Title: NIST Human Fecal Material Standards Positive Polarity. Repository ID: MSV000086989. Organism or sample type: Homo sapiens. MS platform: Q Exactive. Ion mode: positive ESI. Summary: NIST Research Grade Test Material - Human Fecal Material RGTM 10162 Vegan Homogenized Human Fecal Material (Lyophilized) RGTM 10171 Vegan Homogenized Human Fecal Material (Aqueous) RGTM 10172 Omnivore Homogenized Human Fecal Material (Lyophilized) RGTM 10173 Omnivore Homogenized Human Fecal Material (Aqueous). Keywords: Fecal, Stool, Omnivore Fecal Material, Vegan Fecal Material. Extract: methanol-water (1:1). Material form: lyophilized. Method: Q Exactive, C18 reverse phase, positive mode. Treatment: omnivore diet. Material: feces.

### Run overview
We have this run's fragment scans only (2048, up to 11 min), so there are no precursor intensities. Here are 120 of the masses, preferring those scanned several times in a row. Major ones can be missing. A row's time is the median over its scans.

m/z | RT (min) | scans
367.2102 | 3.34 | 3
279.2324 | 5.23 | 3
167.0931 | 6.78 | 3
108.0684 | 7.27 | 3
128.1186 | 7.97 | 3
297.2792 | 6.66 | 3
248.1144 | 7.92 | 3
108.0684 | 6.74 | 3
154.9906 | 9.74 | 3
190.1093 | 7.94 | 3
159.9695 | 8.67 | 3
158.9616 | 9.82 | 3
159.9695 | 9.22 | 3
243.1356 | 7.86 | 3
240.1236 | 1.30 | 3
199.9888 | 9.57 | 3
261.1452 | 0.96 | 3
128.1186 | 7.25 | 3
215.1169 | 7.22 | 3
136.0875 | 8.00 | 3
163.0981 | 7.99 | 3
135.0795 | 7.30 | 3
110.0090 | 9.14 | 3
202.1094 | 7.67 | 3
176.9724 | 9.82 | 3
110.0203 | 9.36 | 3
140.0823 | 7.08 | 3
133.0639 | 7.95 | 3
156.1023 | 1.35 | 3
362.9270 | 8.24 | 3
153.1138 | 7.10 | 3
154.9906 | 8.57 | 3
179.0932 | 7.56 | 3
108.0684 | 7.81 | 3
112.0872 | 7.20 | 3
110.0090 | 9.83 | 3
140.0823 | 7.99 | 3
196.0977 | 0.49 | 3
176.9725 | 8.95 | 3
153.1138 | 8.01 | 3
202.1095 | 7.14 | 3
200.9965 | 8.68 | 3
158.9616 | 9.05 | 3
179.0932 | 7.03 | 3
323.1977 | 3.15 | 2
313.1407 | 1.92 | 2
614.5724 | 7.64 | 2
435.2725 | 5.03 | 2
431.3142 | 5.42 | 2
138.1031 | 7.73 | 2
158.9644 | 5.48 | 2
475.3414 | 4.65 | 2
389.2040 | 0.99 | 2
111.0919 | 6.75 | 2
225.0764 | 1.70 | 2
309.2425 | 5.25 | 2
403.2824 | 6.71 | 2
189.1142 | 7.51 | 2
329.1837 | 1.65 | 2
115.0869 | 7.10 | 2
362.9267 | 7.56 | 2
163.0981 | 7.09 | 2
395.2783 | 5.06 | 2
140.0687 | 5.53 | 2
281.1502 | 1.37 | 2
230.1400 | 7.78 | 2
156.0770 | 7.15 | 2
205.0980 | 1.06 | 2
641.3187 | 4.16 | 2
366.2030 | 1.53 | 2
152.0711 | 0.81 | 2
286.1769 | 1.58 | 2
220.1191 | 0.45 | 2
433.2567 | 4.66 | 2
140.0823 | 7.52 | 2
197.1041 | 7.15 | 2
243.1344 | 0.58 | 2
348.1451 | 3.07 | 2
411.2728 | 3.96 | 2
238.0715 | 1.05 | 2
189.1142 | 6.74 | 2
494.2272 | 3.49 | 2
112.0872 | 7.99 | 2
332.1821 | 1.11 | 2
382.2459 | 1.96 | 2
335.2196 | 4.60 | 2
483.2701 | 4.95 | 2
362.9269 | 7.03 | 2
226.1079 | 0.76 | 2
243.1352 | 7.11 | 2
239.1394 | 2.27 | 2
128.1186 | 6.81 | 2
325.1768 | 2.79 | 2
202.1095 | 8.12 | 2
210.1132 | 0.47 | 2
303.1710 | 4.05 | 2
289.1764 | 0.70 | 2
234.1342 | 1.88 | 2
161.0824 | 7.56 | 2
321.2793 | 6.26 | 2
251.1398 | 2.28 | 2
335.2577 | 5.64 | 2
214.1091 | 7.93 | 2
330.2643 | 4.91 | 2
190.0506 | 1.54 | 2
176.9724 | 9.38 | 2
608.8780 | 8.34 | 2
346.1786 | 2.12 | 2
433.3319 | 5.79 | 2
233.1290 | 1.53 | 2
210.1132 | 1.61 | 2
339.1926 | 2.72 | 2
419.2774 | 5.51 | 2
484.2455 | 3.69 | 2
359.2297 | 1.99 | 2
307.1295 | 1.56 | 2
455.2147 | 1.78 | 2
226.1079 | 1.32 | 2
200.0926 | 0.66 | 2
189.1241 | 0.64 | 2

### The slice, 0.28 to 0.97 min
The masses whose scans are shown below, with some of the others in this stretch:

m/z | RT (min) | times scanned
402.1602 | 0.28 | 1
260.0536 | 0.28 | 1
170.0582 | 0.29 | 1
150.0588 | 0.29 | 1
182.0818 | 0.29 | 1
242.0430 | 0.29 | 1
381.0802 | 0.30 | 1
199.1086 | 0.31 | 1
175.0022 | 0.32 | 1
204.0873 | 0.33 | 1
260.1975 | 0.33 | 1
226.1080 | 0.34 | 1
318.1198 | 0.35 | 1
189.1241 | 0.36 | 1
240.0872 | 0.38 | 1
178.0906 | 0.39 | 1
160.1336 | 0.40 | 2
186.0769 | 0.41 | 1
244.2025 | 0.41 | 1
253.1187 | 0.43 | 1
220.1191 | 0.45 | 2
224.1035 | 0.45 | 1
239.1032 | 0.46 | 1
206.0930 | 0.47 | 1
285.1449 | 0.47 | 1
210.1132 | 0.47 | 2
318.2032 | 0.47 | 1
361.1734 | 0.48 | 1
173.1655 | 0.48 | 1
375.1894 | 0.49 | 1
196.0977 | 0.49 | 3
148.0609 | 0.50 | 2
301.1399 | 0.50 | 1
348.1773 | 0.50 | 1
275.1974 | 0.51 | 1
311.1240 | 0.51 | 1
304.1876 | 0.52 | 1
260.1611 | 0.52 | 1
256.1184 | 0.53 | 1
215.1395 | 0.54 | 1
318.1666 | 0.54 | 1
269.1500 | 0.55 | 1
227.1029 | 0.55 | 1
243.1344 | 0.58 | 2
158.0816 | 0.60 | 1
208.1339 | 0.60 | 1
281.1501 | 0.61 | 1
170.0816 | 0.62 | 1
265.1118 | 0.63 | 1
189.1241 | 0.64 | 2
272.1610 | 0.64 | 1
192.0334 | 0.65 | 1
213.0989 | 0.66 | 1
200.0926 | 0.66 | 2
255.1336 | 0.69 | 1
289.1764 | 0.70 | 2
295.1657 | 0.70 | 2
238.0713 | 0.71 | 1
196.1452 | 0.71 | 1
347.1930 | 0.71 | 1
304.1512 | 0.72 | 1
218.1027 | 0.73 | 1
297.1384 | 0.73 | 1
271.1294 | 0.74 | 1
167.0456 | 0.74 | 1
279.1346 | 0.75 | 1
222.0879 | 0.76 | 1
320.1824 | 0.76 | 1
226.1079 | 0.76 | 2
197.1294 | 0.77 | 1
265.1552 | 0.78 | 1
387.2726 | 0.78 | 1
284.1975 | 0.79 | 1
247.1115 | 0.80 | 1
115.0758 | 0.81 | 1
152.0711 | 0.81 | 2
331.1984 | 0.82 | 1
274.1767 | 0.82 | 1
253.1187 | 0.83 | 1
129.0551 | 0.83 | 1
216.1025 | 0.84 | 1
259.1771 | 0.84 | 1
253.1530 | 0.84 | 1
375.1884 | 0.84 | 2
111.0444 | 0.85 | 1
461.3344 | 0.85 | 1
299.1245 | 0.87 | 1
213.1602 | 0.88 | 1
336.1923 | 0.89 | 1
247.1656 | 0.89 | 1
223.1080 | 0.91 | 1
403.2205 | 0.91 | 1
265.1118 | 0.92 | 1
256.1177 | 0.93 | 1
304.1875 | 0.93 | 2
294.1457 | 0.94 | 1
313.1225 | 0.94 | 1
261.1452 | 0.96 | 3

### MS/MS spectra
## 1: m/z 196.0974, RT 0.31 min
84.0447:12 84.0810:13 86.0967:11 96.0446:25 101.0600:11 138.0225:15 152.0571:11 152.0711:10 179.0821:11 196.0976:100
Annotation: Composition C10H14NO3+; not identified further.
Peaks:
m/z 84.0447 C4H6NO+
m/z 84.0810 C5H10N+
m/z 96.0446 C5H6NO+
m/z 101.0600 C5H9O2+ (C5H5NO lost)
m/z 152.0711 C8H10NO2+ (C2H4O lost)
m/z 196.0976 precursor

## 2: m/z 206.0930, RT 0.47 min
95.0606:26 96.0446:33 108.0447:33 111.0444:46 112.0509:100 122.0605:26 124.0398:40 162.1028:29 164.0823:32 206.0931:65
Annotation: Composition C10H12N3O2+; not identified further. Another ion of the same compound would help confirm this.
Peaks:
m/z 95.0606 C5H7N2+
m/z 96.0446 C5H6NO+
m/z 108.0447 C6H6NO+ (C4H6N2O lost)
m/z 111.0444 C6H7O2+ (C4H5N3 lost)
m/z 112.0509 C4H6N3O+ (C6H6O lost)
m/z 122.0605 C7H8NO+ (C3H4N2O lost)
m/z 124.0398 C6H6NO2+ (C4H6N2 lost)
m/z 162.1028 C9H12N3+ (CO2 lost)
m/z 164.0823 C8H10N3O+ (C2H2O lost)
m/z 206.0931 precursor

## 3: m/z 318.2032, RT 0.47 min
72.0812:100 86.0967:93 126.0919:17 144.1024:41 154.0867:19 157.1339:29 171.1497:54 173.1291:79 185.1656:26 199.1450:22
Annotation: Likely formula C14H27N3O5 ([M+H]+, ion C14H28N3O5+).
Peaks:
m/z 72.0812 C4H10N+
m/z 86.0967 C5H12N+
m/z 126.0919 C7H12NO+
m/z 144.1024 C7H14NO2+
m/z 154.0867 C8H12NO2+
m/z 157.1339 C8H17N2O+
m/z 171.1497 C9H19N2O+
m/z 173.1291 C8H17N2O2+
m/z 185.1656 C10H21N2O+
m/z 199.1450 C10H19N2O2+

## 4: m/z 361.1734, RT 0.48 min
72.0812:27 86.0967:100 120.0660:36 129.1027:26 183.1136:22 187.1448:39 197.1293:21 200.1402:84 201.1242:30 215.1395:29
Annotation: Likely formula C14H24N4O7 ([M+H]+, ion C14H25N4O7+).
Peaks:
m/z 72.0812 C4H10N+
m/z 86.0967 C5H12N+
m/z 120.0660 C4H10NO3+
m/z 129.1027 C6H13N2O+
m/z 183.1136 C9H15N2O2+
m/z 187.1448 C9H19N2O2+
m/z 197.1293 C10H17N2O2+
m/z 200.1402 C9H18N3O2+
m/z 201.1242 C9H17N2O3+
m/z 215.1395 C10H19N2O3+

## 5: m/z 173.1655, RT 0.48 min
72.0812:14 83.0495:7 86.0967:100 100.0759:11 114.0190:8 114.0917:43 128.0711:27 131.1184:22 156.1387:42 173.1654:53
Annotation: Likely formula C9H20N2O ([M+H]+, ion C9H21N2O+).
Peaks:
m/z 72.0812 C4H10N+
m/z 83.0495 C5H7O+
m/z 86.0967 C5H12N+ (C4H9NO lost)
m/z 100.0759 C5H10NO+ (C4H11N lost)
m/z 114.0917 C6H12NO+ (C3H9N lost)
m/z 131.1184 C6H15N2O+ (C3H6 lost)
m/z 156.1387 C9H18NO+ (NH3 lost)
m/z 173.1654 precursor

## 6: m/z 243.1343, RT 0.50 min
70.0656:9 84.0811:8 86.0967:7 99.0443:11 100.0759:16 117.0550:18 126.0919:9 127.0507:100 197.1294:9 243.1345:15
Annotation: Composition C11H19N2O4+; not identified further.
Peaks:
m/z 70.0656 C4H8N+
m/z 84.0811 C5H10N+
m/z 86.0967 C5H12N+
m/z 99.0443 C5H7O2+
m/z 100.0759 C5H10NO+
m/z 117.0550 C5H9O3+
m/z 126.0919 C7H12NO+
m/z 127.0507 C5H7N2O2+
m/z 197.1294 C10H17N2O2+ (CH2O2 lost)
m/z 243.1345 precursor

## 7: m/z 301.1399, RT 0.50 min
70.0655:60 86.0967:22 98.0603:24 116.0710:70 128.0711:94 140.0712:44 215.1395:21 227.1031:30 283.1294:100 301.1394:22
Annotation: Likely formula C13H20N2O6 ([M+H]+, ion C13H21N2O6+).
Peaks:
m/z 70.0655 C4H8N+
m/z 86.0967 C5H12N+
m/z 98.0603 C5H8NO+
m/z 116.0710 C5H10NO2+
m/z 128.0711 C6H10NO2+
m/z 140.0712 C7H10NO2+
m/z 215.1395 C10H19N2O3+ (C3H2O3 lost)
m/z 227.1031 C10H15N2O4+ (C3H6O2 lost)
m/z 283.1294 C13H19N2O5+ (H2O lost)
m/z 301.1394 precursor

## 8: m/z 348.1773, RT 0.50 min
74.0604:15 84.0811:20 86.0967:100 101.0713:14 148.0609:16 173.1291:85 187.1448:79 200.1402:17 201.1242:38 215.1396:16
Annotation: Likely formula C14H25N3O7 ([M+H]+, ion C14H26N3O7+).
Peaks:
m/z 74.0604 C3H8NO+
m/z 84.0811 C5H10N+
m/z 86.0967 C5H12N+
m/z 101.0713 C4H9N2O+
m/z 148.0609 C5H10NO4+
m/z 173.1291 C8H17N2O2+
m/z 187.1448 C9H19N2O2+
m/z 200.1402 C9H18N3O2+
m/z 201.1242 C9H17N2O3+
m/z 215.1396 C10H19N2O3+
Chance of each structure for C14H25N3O7 [M+H]+:
Leu-Ser-Glu, CC(C)CC(N)C(=O)NC(CO)C(=O)NC(CCC(=O)O)C(=O)O 0.17
none of these 0.83

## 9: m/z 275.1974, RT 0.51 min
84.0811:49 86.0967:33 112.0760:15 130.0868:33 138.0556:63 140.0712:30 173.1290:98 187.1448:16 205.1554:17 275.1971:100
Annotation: Likely formula C13H26N2O4 ([M+H]+, ion C13H27N2O4+). Class: Carboxylic acids and derivatives.
Peaks:
m/z 84.0811 C5H10N+
m/z 86.0967 C5H12N+
m/z 112.0760 C6H10NO+
m/z 130.0868 C6H12NO2+
m/z 138.0556 C7H8NO2+
m/z 140.0712 C7H10NO2+
m/z 173.1290 C8H17N2O2+
m/z 187.1448 C9H19N2O2+ (C4H8O2 lost)
m/z 205.1554 C9H21N2O3+ (C4H6O lost)
m/z 275.1971 precursor

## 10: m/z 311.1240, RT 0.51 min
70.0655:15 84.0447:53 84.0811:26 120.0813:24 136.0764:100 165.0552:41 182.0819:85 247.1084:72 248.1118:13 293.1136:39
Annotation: C14H18N2O6, seen as [M+H]+. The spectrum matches alpha-Glutamyl-Tyrosine, N(C(=O)C(N)CCC(=O)O)C(Cc1ccc(O)cc1)C(=O)O (MSI level 2). No standard was run, so an isomer is possible.
Peaks:
m/z 84.0447 C4H6NO+
m/z 84.0811 C5H10N+
m/z 120.0813 C8H10N+ phenylalanine immonium
m/z 136.0764 C8H10NO+ tyrosine immonium
m/z 165.0552 C9H9O3+ from *C(Cc1ccc(O)cc1)C(=O)O
m/z 182.0819 C9H12NO3+ from *NC(Cc1ccc(O)cc1)C(=O)O
m/z 247.1084 C13H15N2O3+ (CH2O2 + H2O lost)
m/z 293.1136 C14H17N2O5+ (H2O lost)

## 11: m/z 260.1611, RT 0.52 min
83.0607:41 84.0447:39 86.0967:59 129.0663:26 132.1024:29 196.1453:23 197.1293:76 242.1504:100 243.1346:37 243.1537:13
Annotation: Likely formula C11H21N3O4 ([M+H]+, ion C11H22N3O4+).
Peaks:
m/z 83.0607 C4H7N2+
m/z 84.0447 C4H6NO+
m/z 86.0967 C5H12N+
m/z 129.0663 C5H9N2O2+
m/z 132.1024 C6H14NO2+
m/z 196.1453 C10H18N3O+ (CH2O2 + H2O lost)
m/z 197.1293 C10H17N2O2+ (CH5NO2 lost)
m/z 242.1504 C11H20N3O3+ (H2O lost)
m/z 243.1346 C11H19N2O4+ (NH3 lost)
Chance of each structure for C11H21N3O4 [M+H]+:
Gln-Ile, CCC(C)C(NC(=O)C(N)CCC(N)=O)C(=O)O 0.10
Gln-Leu, CC(C)CC(NC(=O)C(N)CCC(N)=O)C(=O)O 0.06
none of these 0.84

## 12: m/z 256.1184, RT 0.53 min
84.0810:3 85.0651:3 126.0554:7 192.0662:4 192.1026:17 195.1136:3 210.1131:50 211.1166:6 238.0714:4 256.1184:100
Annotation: Likely formula C12H17NO5 ([M+H]+, ion C12H18NO5+).
Peaks:
m/z 84.0810 C5H10N+
m/z 85.0651 C5H9O+
m/z 126.0554 C6H8NO2+
m/z 192.0662 C10H10NO3+
m/z 192.1026 C11H14NO2+ (CH2O2 + H2O lost)
m/z 210.1131 C11H16NO3+ (CH2O2 lost)
m/z 256.1184 precursor

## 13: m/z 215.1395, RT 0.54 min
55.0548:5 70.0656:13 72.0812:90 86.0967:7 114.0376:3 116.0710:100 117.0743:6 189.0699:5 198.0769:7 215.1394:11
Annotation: Level 2: Valylproline | C10H18N2O3 | [M+H]+ | CC(C)C(N)C(=O)N1CCCC1C(=O)O.
Peaks:
m/z 55.0548 C4H7+
m/z 70.0656 C4H8N+ pyrrolinium (proline/pyrrolidine immonium)
m/z 72.0812 C4H10N+ valine immonium
m/z 86.0967 C5H12N+
m/z 116.0710 C5H10NO2+ from *N1CCCC1C(=O)O
m/z 215.1394 precursor

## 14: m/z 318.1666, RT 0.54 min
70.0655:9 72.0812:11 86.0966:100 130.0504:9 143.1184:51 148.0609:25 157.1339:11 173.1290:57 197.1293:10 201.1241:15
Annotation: Likely formula C13H23N3O6 ([M+H]+, ion C13H24N3O6+).
Peaks:
m/z 70.0655 C4H8N+
m/z 72.0812 C4H10N+
m/z 86.0966 C5H12N+
m/z 130.0504 C5H8NO3+
m/z 143.1184 C7H15N2O+
m/z 148.0609 C5H10NO4+
m/z 157.1339 C8H17N2O+
m/z 173.1290 C8H17N2O2+
m/z 197.1293 C10H17N2O2+
m/z 201.1241 C9H17N2O3+

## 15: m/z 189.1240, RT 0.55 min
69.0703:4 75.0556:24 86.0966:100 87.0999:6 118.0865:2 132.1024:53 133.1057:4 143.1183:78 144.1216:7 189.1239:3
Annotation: Likely formula C8H16N2O3 ([M+H]+, ion C8H17N2O3+).
Peaks:
m/z 69.0703 C5H9+
m/z 75.0556 C2H7N2O+
m/z 86.0966 C5H12N+
m/z 132.1024 C6H14NO2+ (C2H3NO lost)
m/z 143.1183 C7H15N2O+ (CH2O2 lost)
m/z 189.1239 precursor
Chance of each structure for C8H16N2O3 [M+H]+:
Gly-Ile, CCC(C)C(NC(=O)CN)C(=O)O 0.15
Gly-Leu, CC(C)CC(NC(=O)CN)C(=O)O 0.12
none of these 0.73

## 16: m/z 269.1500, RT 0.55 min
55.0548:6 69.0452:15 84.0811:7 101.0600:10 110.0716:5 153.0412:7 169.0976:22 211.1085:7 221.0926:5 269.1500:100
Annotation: Ion formula probably C13H21N2O4+. Another ion of the same compound would help confirm this.
Peaks:
m/z 55.0548 C4H7+
m/z 69.0452 C3H5N2+
m/z 84.0811 C5H10N+
m/z 101.0600 C5H9O2+
m/z 169.0976 C8H13N2O2+
m/z 211.1085 C10H15N2O3+ (C3H6O lost)
m/z 221.0926 C11H13N2O3+
m/z 269.1500 precursor

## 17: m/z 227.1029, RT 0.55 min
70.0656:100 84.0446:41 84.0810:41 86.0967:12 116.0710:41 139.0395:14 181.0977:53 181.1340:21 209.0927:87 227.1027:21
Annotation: Formula C10H14N2O4, ion [M+H]+. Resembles PyroGlu-Pro (O=C1CCC(C(=O)N2CCCC2C(=O)O)N1) but not peak for peak; possibly an isomer.
Peaks:
m/z 70.0656 C4H8N+
m/z 84.0446 C4H6NO+
m/z 84.0810 C5H10N+
m/z 86.0967 C5H12N+
m/z 116.0710 C5H10NO2+
m/z 181.0977 C9H13N2O2+ (CH2O2 lost)
m/z 209.0927 C10H13N2O3+ (H2O lost)
m/z 227.1027 precursor

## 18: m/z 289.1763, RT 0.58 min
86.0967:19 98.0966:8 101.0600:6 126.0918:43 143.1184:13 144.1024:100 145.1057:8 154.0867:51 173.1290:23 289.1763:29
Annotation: Likely formula C13H24N2O5 ([M+H]+, ion C13H25N2O5+).
Peaks:
m/z 86.0967 C5H12N+
m/z 98.0966 C6H12N+
m/z 101.0600 C5H9O2+
m/z 126.0918 C7H12NO+
m/z 143.1184 C7H15N2O+
m/z 144.1024 C7H14NO2+
m/z 154.0867 C8H12NO2+
m/z 173.1290 C8H17N2O2+
m/z 289.1763 precursor

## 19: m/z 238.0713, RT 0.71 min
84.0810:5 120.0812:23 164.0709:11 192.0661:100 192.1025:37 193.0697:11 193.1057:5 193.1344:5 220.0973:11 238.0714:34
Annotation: Likely formula C11H11NO5 ([M+H]+, ion C11H12NO5+).
Peaks:
m/z 120.0812 C8H10N+
m/z 164.0709 C9H10NO2+ (C2H2O3 lost)
m/z 192.0661 C10H10NO3+ (CH2O2 lost)
m/z 238.0714 precursor

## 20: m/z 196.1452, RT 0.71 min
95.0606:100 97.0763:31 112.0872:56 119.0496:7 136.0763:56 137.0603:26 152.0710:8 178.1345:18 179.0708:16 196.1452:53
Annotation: Likely formula C10H17N3O ([M+H]+, ion C10H18N3O+). Class: Fatty Acyls.
Peaks:
m/z 95.0606 C5H7N2+
m/z 97.0763 C5H9N2+ (C5H9NO lost)
m/z 112.0872 C5H10N3+ (C5H8O lost)
m/z 136.0763 C8H10NO+ (C2H8N2 lost)
m/z 178.1345 C10H16N3+ (H2O lost)
m/z 196.1452 precursor

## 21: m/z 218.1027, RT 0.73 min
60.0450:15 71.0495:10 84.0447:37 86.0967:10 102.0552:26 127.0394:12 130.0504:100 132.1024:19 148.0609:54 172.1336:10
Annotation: Likely formula C9H15NO5 ([M+H]+, ion C9H16NO5+).
Peaks:
m/z 60.0450 C2H6NO+
m/z 71.0495 C4H7O+
m/z 84.0447 C4H6NO+
m/z 86.0967 C5H12N+
m/z 102.0552 C4H8NO2+
m/z 127.0394 C6H7O3+ (C3H9NO2 lost)
m/z 130.0504 C5H8NO3+ (C4H8O2 lost)
m/z 132.1024 C6H14NO2+ (C3H2O3 lost)
m/z 148.0609 C5H10NO4+ (C4H6O lost)
Chance of each structure for C9H15NO5 [M+H]+:
2-(butanoylamino)pentanedioic acid, CCCC(=O)NC(CCC(=O)O)C(=O)O 0.41
none of these 0.59

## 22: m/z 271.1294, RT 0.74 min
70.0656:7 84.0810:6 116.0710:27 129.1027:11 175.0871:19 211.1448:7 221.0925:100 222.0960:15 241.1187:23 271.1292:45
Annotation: Likely formula C12H18N2O5 ([M+H]+, ion C12H19N2O5+).
Peaks:
m/z 70.0656 C4H8N+
m/z 84.0810 C5H10N+
m/z 116.0710 C5H10NO2+
m/z 129.1027 C6H13N2O+
m/z 175.0871 C10H11N2O+
m/z 221.0925 C11H13N2O3+
m/z 241.1187 C11H17N2O4+ (CH2O lost)
m/z 271.1292 precursor

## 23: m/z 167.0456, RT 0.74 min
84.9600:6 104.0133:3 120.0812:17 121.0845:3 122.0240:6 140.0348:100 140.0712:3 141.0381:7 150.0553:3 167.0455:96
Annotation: Likely formula C7H6N2O3 ([M+H]+, ion C7H7N2O3+).
Peaks:
m/z 122.0240 C6H4NO2+ (CH3NO lost)
m/z 140.0348 C6H6NO3+ (HCN lost)
m/z 167.0455 precursor

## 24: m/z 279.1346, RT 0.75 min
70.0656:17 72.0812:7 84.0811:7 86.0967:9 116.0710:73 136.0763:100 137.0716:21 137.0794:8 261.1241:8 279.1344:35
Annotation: Formula C14H18N2O4, ion [M+H]+. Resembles tyrosyl-proline (NC(Cc1ccc(O)cc1)C(=O)N1CCCC1C(=O)O) but not peak for peak; possibly an isomer.
Peaks:
m/z 70.0656 C4H8N+
m/z 72.0812 C4H10N+
m/z 84.0811 C5H10N+
m/z 86.0967 C5H12N+
m/z 116.0710 C5H10NO2+
m/z 136.0763 C8H10NO+
m/z 279.1344 precursor

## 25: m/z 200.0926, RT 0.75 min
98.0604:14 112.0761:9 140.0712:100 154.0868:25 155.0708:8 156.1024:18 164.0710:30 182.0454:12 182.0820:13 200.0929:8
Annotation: Composition C9H14NO4+; not identified further.
Peaks:
m/z 98.0604 C5H8NO+
m/z 112.0761 C6H10NO+ (C3H4O3 lost)
m/z 140.0712 C7H10NO2+ (C2H4O2 lost)
m/z 154.0868 C8H12NO2+ (CH2O2 lost)
m/z 155.0708 C8H11O3+ (CH3NO lost)
m/z 156.1024 C8H14NO2+ (CO2 lost)
m/z 164.0710 C9H10NO2+ (2 H2O lost)
m/z 182.0820 C9H12NO3+ (H2O lost)
m/z 200.0929 precursor

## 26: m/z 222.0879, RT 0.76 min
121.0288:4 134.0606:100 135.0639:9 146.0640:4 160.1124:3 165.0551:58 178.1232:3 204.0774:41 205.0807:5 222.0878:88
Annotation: Composition C10H12N3O3+; not identified further.
Peaks:
m/z 134.0606 C8H8NO+ (C2H4N2O2 lost)
m/z 165.0551 C9H9O3+ (CH3N3 lost)
m/z 204.0774 C10H10N3O2+ (H2O lost)
m/z 222.0878 precursor
Chance of each structure for C10H11N3O3 [M+H]+:
phorbatopsin B, NC1=NC(=O)C(C(O)c2ccc(O)cc2)N1 0.17
CN1C(=Cc2ccc(CO)o2)C(=O)N=C1N (in silico) 0.03
none of these 0.80

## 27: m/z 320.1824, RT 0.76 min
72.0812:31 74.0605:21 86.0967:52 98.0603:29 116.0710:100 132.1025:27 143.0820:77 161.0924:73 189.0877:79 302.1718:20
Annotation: Likely formula C13H25N3O6 ([M+H]+, ion C13H26N3O6+).
Peaks:
m/z 72.0812 C4H10N+
m/z 74.0605 C3H8NO+
m/z 86.0967 C5H12N+
m/z 98.0603 C5H8NO+
m/z 116.0710 C5H10NO2+
m/z 132.1025 C6H14NO2+
m/z 143.0820 C6H11N2O2+
m/z 161.0924 C6H13N2O3+
m/z 189.0877 C7H13N2O4+
m/z 302.1718 C13H24N3O5+ (H2O lost)
Chance of each structure for C13H25N3O6 [M+H]+:
Ser-Thr-Ile, CCC(C)C(NC(=O)C(NC(=O)C(N)CO)C(C)O)C(=O)O 0.11
Ser-Thr-Leu, CC(C)CC(NC(=O)C(NC(=O)C(N)CO)C(C)O)C(=O)O 0.09
none of these 0.80

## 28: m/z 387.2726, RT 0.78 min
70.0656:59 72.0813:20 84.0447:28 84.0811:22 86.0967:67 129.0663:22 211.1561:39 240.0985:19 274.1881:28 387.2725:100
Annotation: Likely formula C17H34N6O4 ([M+H]+, ion C17H35N6O4+).
Peaks:
m/z 70.0656 C4H8N+
m/z 72.0813 C4H10N+
m/z 84.0447 C4H6NO+
m/z 84.0811 C5H10N+
m/z 86.0967 C5H12N+
m/z 129.0663 C5H9N2O2+
m/z 211.1561 C10H19N4O+
m/z 274.1881 C11H24N5O3+
m/z 387.2725 precursor

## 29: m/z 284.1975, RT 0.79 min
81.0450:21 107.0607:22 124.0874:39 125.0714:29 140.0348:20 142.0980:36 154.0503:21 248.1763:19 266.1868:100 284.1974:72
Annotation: Likely formula C14H25N3O3 ([M+H]+, ion C14H26N3O3+).
Peaks:
m/z 81.0450 C4H5N2+
m/z 107.0607 C6H7N2+
m/z 124.0874 C6H10N3+
m/z 125.0714 C6H9N2O+
m/z 140.0348 C6H6NO3+
m/z 142.0980 C6H12N3O+
m/z 154.0503 C7H8NO3+
m/z 248.1763 C14H22N3O+ (2 H2O lost)
m/z 266.1868 C14H24N3O2+ (H2O lost)
m/z 284.1974 precursor
Chance of each structure for C14H25N3O3 [M+H]+:
CCCCCC(O)CC(=O)NC(CO)Cc1cnc[nH]1 (in silico) 0.06
O=C(CCCCCCCO)NC(CO)Cc1cnc[nH]1 (in silico) 0.03
CCC(O)CCCCC(=O)NC(CO)Cc1cnc[nH]1 (in silico) 0.03
none of these 0.88

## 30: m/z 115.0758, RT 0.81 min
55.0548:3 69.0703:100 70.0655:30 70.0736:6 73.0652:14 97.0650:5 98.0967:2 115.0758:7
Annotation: [M+H]+, C6H10O2, CCC1CCC(=O)O1, Gamma-Caprolactone [level 2] No standard was run, so an isomer is possible.
Peaks:
m/z 55.0548 C4H7+ (C2H4O2 lost)
m/z 69.0703 C5H9+ (CH2O2 lost)
m/z 73.0652 C4H9O+ (C2H2O lost)
m/z 97.0650 C6H9O+ (H2O lost)
m/z 115.0758 precursor

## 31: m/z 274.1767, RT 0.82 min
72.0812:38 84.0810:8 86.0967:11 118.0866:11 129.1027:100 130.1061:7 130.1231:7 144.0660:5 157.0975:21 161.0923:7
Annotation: Likely formula C12H23N3O4 ([M+H]+, ion C12H24N3O4+).
Peaks:
m/z 72.0812 C4H10N+
m/z 84.0810 C5H10N+
m/z 86.0967 C5H12N+
m/z 118.0866 C5H12NO2+
m/z 129.1027 C6H13N2O+
m/z 130.1231 C7H16NO+
m/z 144.0660 C6H10NO3+
m/z 157.0975 C7H13N2O2+
m/z 161.0923 C6H13N2O3+
Chance of each structure for C12H23N3O4 [M+H]+:
Gly-Val-Val, CC(C)C(NC(=O)C(NC(=O)CN)C(C)C)C(=O)O 0.45
Val-Gly-Val, CC(C)C(N)C(=O)NCC(=O)NC(C(=O)O)C(C)C 0.05
none of these 0.50

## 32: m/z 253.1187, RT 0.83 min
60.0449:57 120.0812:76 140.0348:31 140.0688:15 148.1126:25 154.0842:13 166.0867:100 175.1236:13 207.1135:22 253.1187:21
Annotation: Tentative: Ser-phe (C12H16N2O4, [M+H]+), NC(CO)C(=O)NC(Cc1ccccc1)C(=O)O, or a close isomer.
Peaks:
m/z 60.0449 C2H6NO+
m/z 120.0812 C8H10N+
m/z 166.0867 C9H12NO2+ (C3H5NO2 lost)
m/z 207.1135 C11H15N2O2+ (CH2O2 lost)
m/z 253.1187 precursor

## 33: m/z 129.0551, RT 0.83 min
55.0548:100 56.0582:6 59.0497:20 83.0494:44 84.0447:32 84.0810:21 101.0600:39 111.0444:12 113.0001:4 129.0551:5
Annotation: Neutral formula C6H10O4 ([M+H-H2O]+); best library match adipic acid, SMILES O=C(O)CCCCC(=O)O.
Peaks:
m/z 55.0548 C4H7+ (C2H2O3 lost)
m/z 59.0497 C3H7O+ (C3H2O2 lost)
m/z 83.0494 C5H7O+ (CH2O2 lost)
m/z 101.0600 C5H9O2+ (CO lost)
m/z 111.0444 C6H7O2+ (H2O lost)
m/z 129.0551 precursor

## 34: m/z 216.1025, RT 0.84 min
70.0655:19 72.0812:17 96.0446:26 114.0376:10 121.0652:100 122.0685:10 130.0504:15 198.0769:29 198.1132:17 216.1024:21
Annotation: Composition C13H14NO2+; not identified further.
Peaks:
m/z 70.0655 C4H8N+
m/z 96.0446 C5H6NO+
m/z 121.0652 C8H9O+ (C5H5NO lost)
m/z 216.1024 precursor

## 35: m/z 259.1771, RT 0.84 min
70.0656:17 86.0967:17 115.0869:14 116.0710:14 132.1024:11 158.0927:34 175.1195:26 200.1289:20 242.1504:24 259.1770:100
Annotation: [M+H]+, C11H22N4O3, CCCCC(=O)NC(CCCNC(=N)N)C(=O)O, Arg-C5:0 [level 2].
Peaks:
m/z 70.0656 C4H8N+
m/z 86.0967 C5H12N+
m/z 115.0869 C5H11N2O+
m/z 116.0710 C5H10NO2+
m/z 158.0927 C6H12N3O2+ from *C(CCCNC(=N)N)C(=O)O
m/z 175.1195 C6H15N4O2+ from *NC(CCCNC(=N)N)C(=O)O
m/z 200.1289 C10H18NO3+ from *CCCC(NC(=O)CCCC)C(=O)O
m/z 242.1504 C11H20N3O3+ (NH3 lost)
m/z 259.1770 precursor

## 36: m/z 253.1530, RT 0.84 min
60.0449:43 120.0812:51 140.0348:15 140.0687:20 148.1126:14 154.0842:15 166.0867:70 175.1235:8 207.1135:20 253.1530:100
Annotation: Likely formula C11H22N2O3 ([M+Na]+, ion C11H22N2NaO3+).
Peaks:
m/z 60.0449 C2H6NO+
m/z 120.0812 C8H10N+
m/z 140.0687 C5H11NNaO2+
m/z 148.1126 C10H14N+
m/z 154.0842 C6H13NNaO2+ (C5H9NO lost)
m/z 166.0867 C9H12NO2+
m/z 175.1235 C11H15N2+
m/z 253.1530 precursor
Chance of each structure for C11H22N2O3 [M+Na]+:
ValylIsoleucine, CCC(C)C(NC(=O)C(N)C(C)C)C(=O)O 0.05
Valylleucine, CC(C)CC(NC(=O)C(N)C(C)C)C(=O)O 0.04
H-Ile-Val-OH, CCC(C)C(N)C(=O)NC(C(=O)O)C(C)C 0.03
Leucylvaline, CC(C)CC(N)C(=O)NC(C(=O)O)C(C)C 0.03
none of these 0.85

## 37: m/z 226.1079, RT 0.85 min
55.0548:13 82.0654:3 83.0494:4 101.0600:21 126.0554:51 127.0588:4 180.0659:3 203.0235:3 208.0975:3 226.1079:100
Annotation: Likely formula C11H15NO4 ([M+H]+, ion C11H16NO4+).
Peaks:
m/z 55.0548 C4H7+
m/z 82.0654 C5H8N+
m/z 83.0494 C5H7O+
m/z 101.0600 C5H9O2+
m/z 126.0554 C6H8NO2+
m/z 180.0659 C9H10NO3+ (C2H6O lost)
m/z 208.0975 C11H14NO3+ (H2O lost)
m/z 226.1079 precursor
Chance of each structure for C11H15NO4 [M+H]+:
5-(3-hydroxy-2-methyl-4-oxo-1-pyridinyl)pentanoic acid, Cc1c(O)c(=O)ccn1CCCCC(=O)O 0.17
Cc1cc(O)cc(=O)n1CCCCC(=O)O (in silico) 0.06
none of these 0.77

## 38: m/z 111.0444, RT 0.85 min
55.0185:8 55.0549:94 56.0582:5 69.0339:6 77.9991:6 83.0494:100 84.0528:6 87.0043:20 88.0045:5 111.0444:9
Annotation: Appears at about the same time as scan 33, and together they fit one molecule, C6H10O4, as [M+H-H2O]+ there and [M+H-2H2O]+ here. The ion is then C6H7O2+.
Peaks:
m/z 55.0185 C3H3O+ (C3H4O lost)
m/z 55.0549 C4H7+ (C2O2 lost)
m/z 69.0339 C4H5O+ (C2H2O lost)
m/z 83.0494 C5H7O+ (CO lost)
m/z 111.0444 precursor
Chance of each structure for C6H6O2 [M+H]+:
2-Furanacetaldehyde, O=CCc1ccco1 0.21
Hydroquinone, Oc1ccc(O)cc1 0.05
Resorcinol, Oc1cccc(O)c1 0.04
2-(furan-3-yl)acetaldehyde, O=CCc1ccoc1 0.03
none of these 0.67

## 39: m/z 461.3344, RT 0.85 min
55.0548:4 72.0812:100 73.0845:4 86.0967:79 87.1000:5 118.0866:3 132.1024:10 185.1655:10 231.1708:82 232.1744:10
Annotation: Appears at about the same time as scan 36, and together they fit one molecule, C11H22N2O3, as [M+Na]+ there and [2M+H]+ here. The ion is then C22H45N4O6+.
Peaks:
m/z 55.0548 C4H7+
m/z 72.0812 C4H10N+
m/z 86.0967 C5H12N+
m/z 132.1024 C6H14NO2+
m/z 185.1655 C10H21N2O+
m/z 231.1708 C11H23N2O3+

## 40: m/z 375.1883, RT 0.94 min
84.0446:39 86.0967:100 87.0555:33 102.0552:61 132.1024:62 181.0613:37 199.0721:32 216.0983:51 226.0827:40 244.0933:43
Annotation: Likely formula C15H26N4O7 ([M+H]+, ion C15H27N4O7+).
Peaks:
m/z 84.0446 C4H6NO+
m/z 86.0967 C5H12N+
m/z 87.0555 C3H7N2O+
m/z 102.0552 C4H8NO2+
m/z 132.1024 C6H14NO2+
m/z 181.0613 C8H9N2O3+
m/z 199.0721 C8H11N2O4+
m/z 216.0983 C8H14N3O4+
m/z 226.0827 C9H12N3O4+
m/z 244.0933 C9H14N3O5+
Chance of each structure for C15H26N4O7 [M+H]+:
Asn-Glu-Ile, CCC(C)C(NC(=O)C(CCC(=O)O)NC(=O)C(N)CC(N)=O)C(=O)O 0.09
Asn-Glu-Leu, CC(C)CC(NC(=O)C(CCC(=O)O)NC(=O)C(N)CC(N)=O)C(=O)O 0.06
none of these 0.85

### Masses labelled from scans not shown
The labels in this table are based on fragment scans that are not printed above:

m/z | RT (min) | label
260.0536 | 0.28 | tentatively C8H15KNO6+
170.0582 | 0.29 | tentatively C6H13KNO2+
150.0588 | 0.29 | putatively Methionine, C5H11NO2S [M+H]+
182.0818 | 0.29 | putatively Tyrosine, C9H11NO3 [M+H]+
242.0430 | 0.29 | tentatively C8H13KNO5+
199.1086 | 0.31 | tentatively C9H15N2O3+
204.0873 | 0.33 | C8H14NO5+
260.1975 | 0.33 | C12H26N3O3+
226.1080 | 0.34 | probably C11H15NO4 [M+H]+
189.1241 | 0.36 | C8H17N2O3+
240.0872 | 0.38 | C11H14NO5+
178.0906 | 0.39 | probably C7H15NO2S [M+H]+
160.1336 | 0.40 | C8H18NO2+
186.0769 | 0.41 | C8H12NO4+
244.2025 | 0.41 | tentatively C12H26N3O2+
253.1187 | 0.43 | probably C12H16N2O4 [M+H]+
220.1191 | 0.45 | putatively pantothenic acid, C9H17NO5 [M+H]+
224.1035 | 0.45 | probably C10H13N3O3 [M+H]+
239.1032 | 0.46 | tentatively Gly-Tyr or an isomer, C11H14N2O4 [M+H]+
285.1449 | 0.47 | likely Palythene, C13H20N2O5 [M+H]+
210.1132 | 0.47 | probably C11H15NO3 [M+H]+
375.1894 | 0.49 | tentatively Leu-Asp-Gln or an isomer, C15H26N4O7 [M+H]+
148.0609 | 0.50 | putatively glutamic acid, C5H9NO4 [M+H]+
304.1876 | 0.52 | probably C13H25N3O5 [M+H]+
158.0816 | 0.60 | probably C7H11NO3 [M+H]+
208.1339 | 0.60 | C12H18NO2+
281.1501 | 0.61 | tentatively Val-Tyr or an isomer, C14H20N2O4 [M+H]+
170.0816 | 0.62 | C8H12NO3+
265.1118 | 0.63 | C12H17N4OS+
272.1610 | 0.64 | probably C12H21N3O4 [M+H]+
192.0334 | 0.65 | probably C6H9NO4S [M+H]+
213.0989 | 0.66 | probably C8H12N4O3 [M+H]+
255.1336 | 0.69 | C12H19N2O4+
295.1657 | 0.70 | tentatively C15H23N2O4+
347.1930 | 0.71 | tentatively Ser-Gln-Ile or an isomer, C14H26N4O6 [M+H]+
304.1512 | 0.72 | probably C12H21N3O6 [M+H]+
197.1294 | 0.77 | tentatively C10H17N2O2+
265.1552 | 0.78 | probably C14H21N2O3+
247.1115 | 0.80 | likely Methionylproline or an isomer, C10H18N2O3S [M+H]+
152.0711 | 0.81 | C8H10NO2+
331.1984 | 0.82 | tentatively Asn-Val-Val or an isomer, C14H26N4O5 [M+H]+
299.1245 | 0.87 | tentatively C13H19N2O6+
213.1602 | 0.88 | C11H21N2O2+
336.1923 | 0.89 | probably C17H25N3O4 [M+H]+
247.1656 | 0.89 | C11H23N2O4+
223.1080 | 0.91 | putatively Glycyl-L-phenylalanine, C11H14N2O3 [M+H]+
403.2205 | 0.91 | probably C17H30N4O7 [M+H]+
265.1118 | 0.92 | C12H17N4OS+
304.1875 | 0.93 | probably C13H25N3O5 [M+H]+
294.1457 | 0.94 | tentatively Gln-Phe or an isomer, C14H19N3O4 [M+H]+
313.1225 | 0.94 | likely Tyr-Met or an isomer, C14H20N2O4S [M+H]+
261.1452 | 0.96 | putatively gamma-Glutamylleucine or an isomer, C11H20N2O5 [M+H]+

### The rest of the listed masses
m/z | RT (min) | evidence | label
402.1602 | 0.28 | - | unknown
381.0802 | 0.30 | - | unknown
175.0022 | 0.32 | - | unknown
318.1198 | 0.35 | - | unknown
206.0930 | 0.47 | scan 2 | probably C10H12N3O2+
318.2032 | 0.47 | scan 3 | probably C14H27N3O5 [M+H]+
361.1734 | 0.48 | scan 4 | probably C14H24N4O7 [M+H]+
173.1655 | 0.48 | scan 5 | probably C9H20N2O [M+H]+
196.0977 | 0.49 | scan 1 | C10H14NO3+
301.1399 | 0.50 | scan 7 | probably C13H20N2O6 [M+H]+
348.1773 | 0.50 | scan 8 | probably C14H25N3O7 [M+H]+
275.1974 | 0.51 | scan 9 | probably C13H26N2O4 [M+H]+
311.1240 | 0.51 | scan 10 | putatively alpha-Glutamyl-Tyrosine, C14H18N2O6 [M+H]+
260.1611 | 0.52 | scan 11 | probably C11H21N3O4 [M+H]+
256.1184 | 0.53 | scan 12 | probably C12H17NO5 [M+H]+
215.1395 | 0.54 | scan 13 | putatively Valylproline, C10H18N2O3 [M+H]+
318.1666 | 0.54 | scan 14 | probably C13H23N3O6 [M+H]+
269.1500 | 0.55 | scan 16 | tentatively C13H21N2O4+
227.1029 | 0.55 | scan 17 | tentatively PyroGlu-Pro or an isomer, C10H14N2O4 [M+H]+
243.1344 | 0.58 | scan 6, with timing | probably [M+H-NH3]+ of the molecule that gives 260.1611 (C11H21N3O4)
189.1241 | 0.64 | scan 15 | probably C8H16N2O3 [M+H]+
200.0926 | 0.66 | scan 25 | C9H14NO4+
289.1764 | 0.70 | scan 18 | probably C13H24N2O5 [M+H]+
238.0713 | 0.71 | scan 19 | probably C11H11NO5 [M+H]+
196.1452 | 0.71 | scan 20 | probably C10H17N3O [M+H]+
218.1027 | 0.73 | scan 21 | probably C9H15NO5 [M+H]+
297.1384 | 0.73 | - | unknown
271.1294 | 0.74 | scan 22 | probably C12H18N2O5 [M+H]+
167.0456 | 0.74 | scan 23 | probably C7H6N2O3 [M+H]+
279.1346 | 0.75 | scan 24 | tentatively tyrosyl-proline or an isomer, C14H18N2O4 [M+H]+
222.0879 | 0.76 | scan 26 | C10H12N3O3+
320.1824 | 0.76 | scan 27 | probably C13H25N3O6 [M+H]+
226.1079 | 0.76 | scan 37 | probably C11H15NO4 [M+H]+
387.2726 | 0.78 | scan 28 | probably C17H34N6O4 [M+H]+
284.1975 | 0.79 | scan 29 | probably C14H25N3O3 [M+H]+
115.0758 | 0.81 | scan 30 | putatively Gamma-Caprolactone, C6H10O2 [M+H]+
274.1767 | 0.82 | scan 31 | probably C12H23N3O4 [M+H]+
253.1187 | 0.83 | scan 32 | tentatively Ser-phe or an isomer, C12H16N2O4 [M+H]+
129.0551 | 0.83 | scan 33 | putatively adipic acid, C6H10O4 [M+H-H2O]+
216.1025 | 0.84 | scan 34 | C13H14NO2+
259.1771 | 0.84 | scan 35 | putatively Arg-C5:0, C11H22N4O3 [M+H]+
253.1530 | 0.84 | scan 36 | probably C11H22N2O3 [M+Na]+
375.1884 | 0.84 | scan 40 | probably C15H26N4O7 [M+H]+
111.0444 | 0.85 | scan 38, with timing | probably [M+H-2H2O]+ of the molecule that gives 129.0551 (putatively adipic acid)
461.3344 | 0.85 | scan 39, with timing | probably [2M+H]+ of the molecule that gives 253.1530 (C11H22N2O3)
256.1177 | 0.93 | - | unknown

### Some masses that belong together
- At 0.52 min, 2 masses probably come from one molecule, C11H21N3O4: 260.1611 [M+H]+ and 243.1344 [M+H-NH3]+.
- At 0.83 min, 2 masses probably come from one molecule, putatively adipic acid (C6H10O4): 129.0551 [M+H-H2O]+ and 111.0444 [M+H-2H2O]+.
- At 0.84 min, 2 masses probably come from one molecule, C11H22N2O3: 253.1530 [M+Na]+ and 461.3344 [2M+H]+.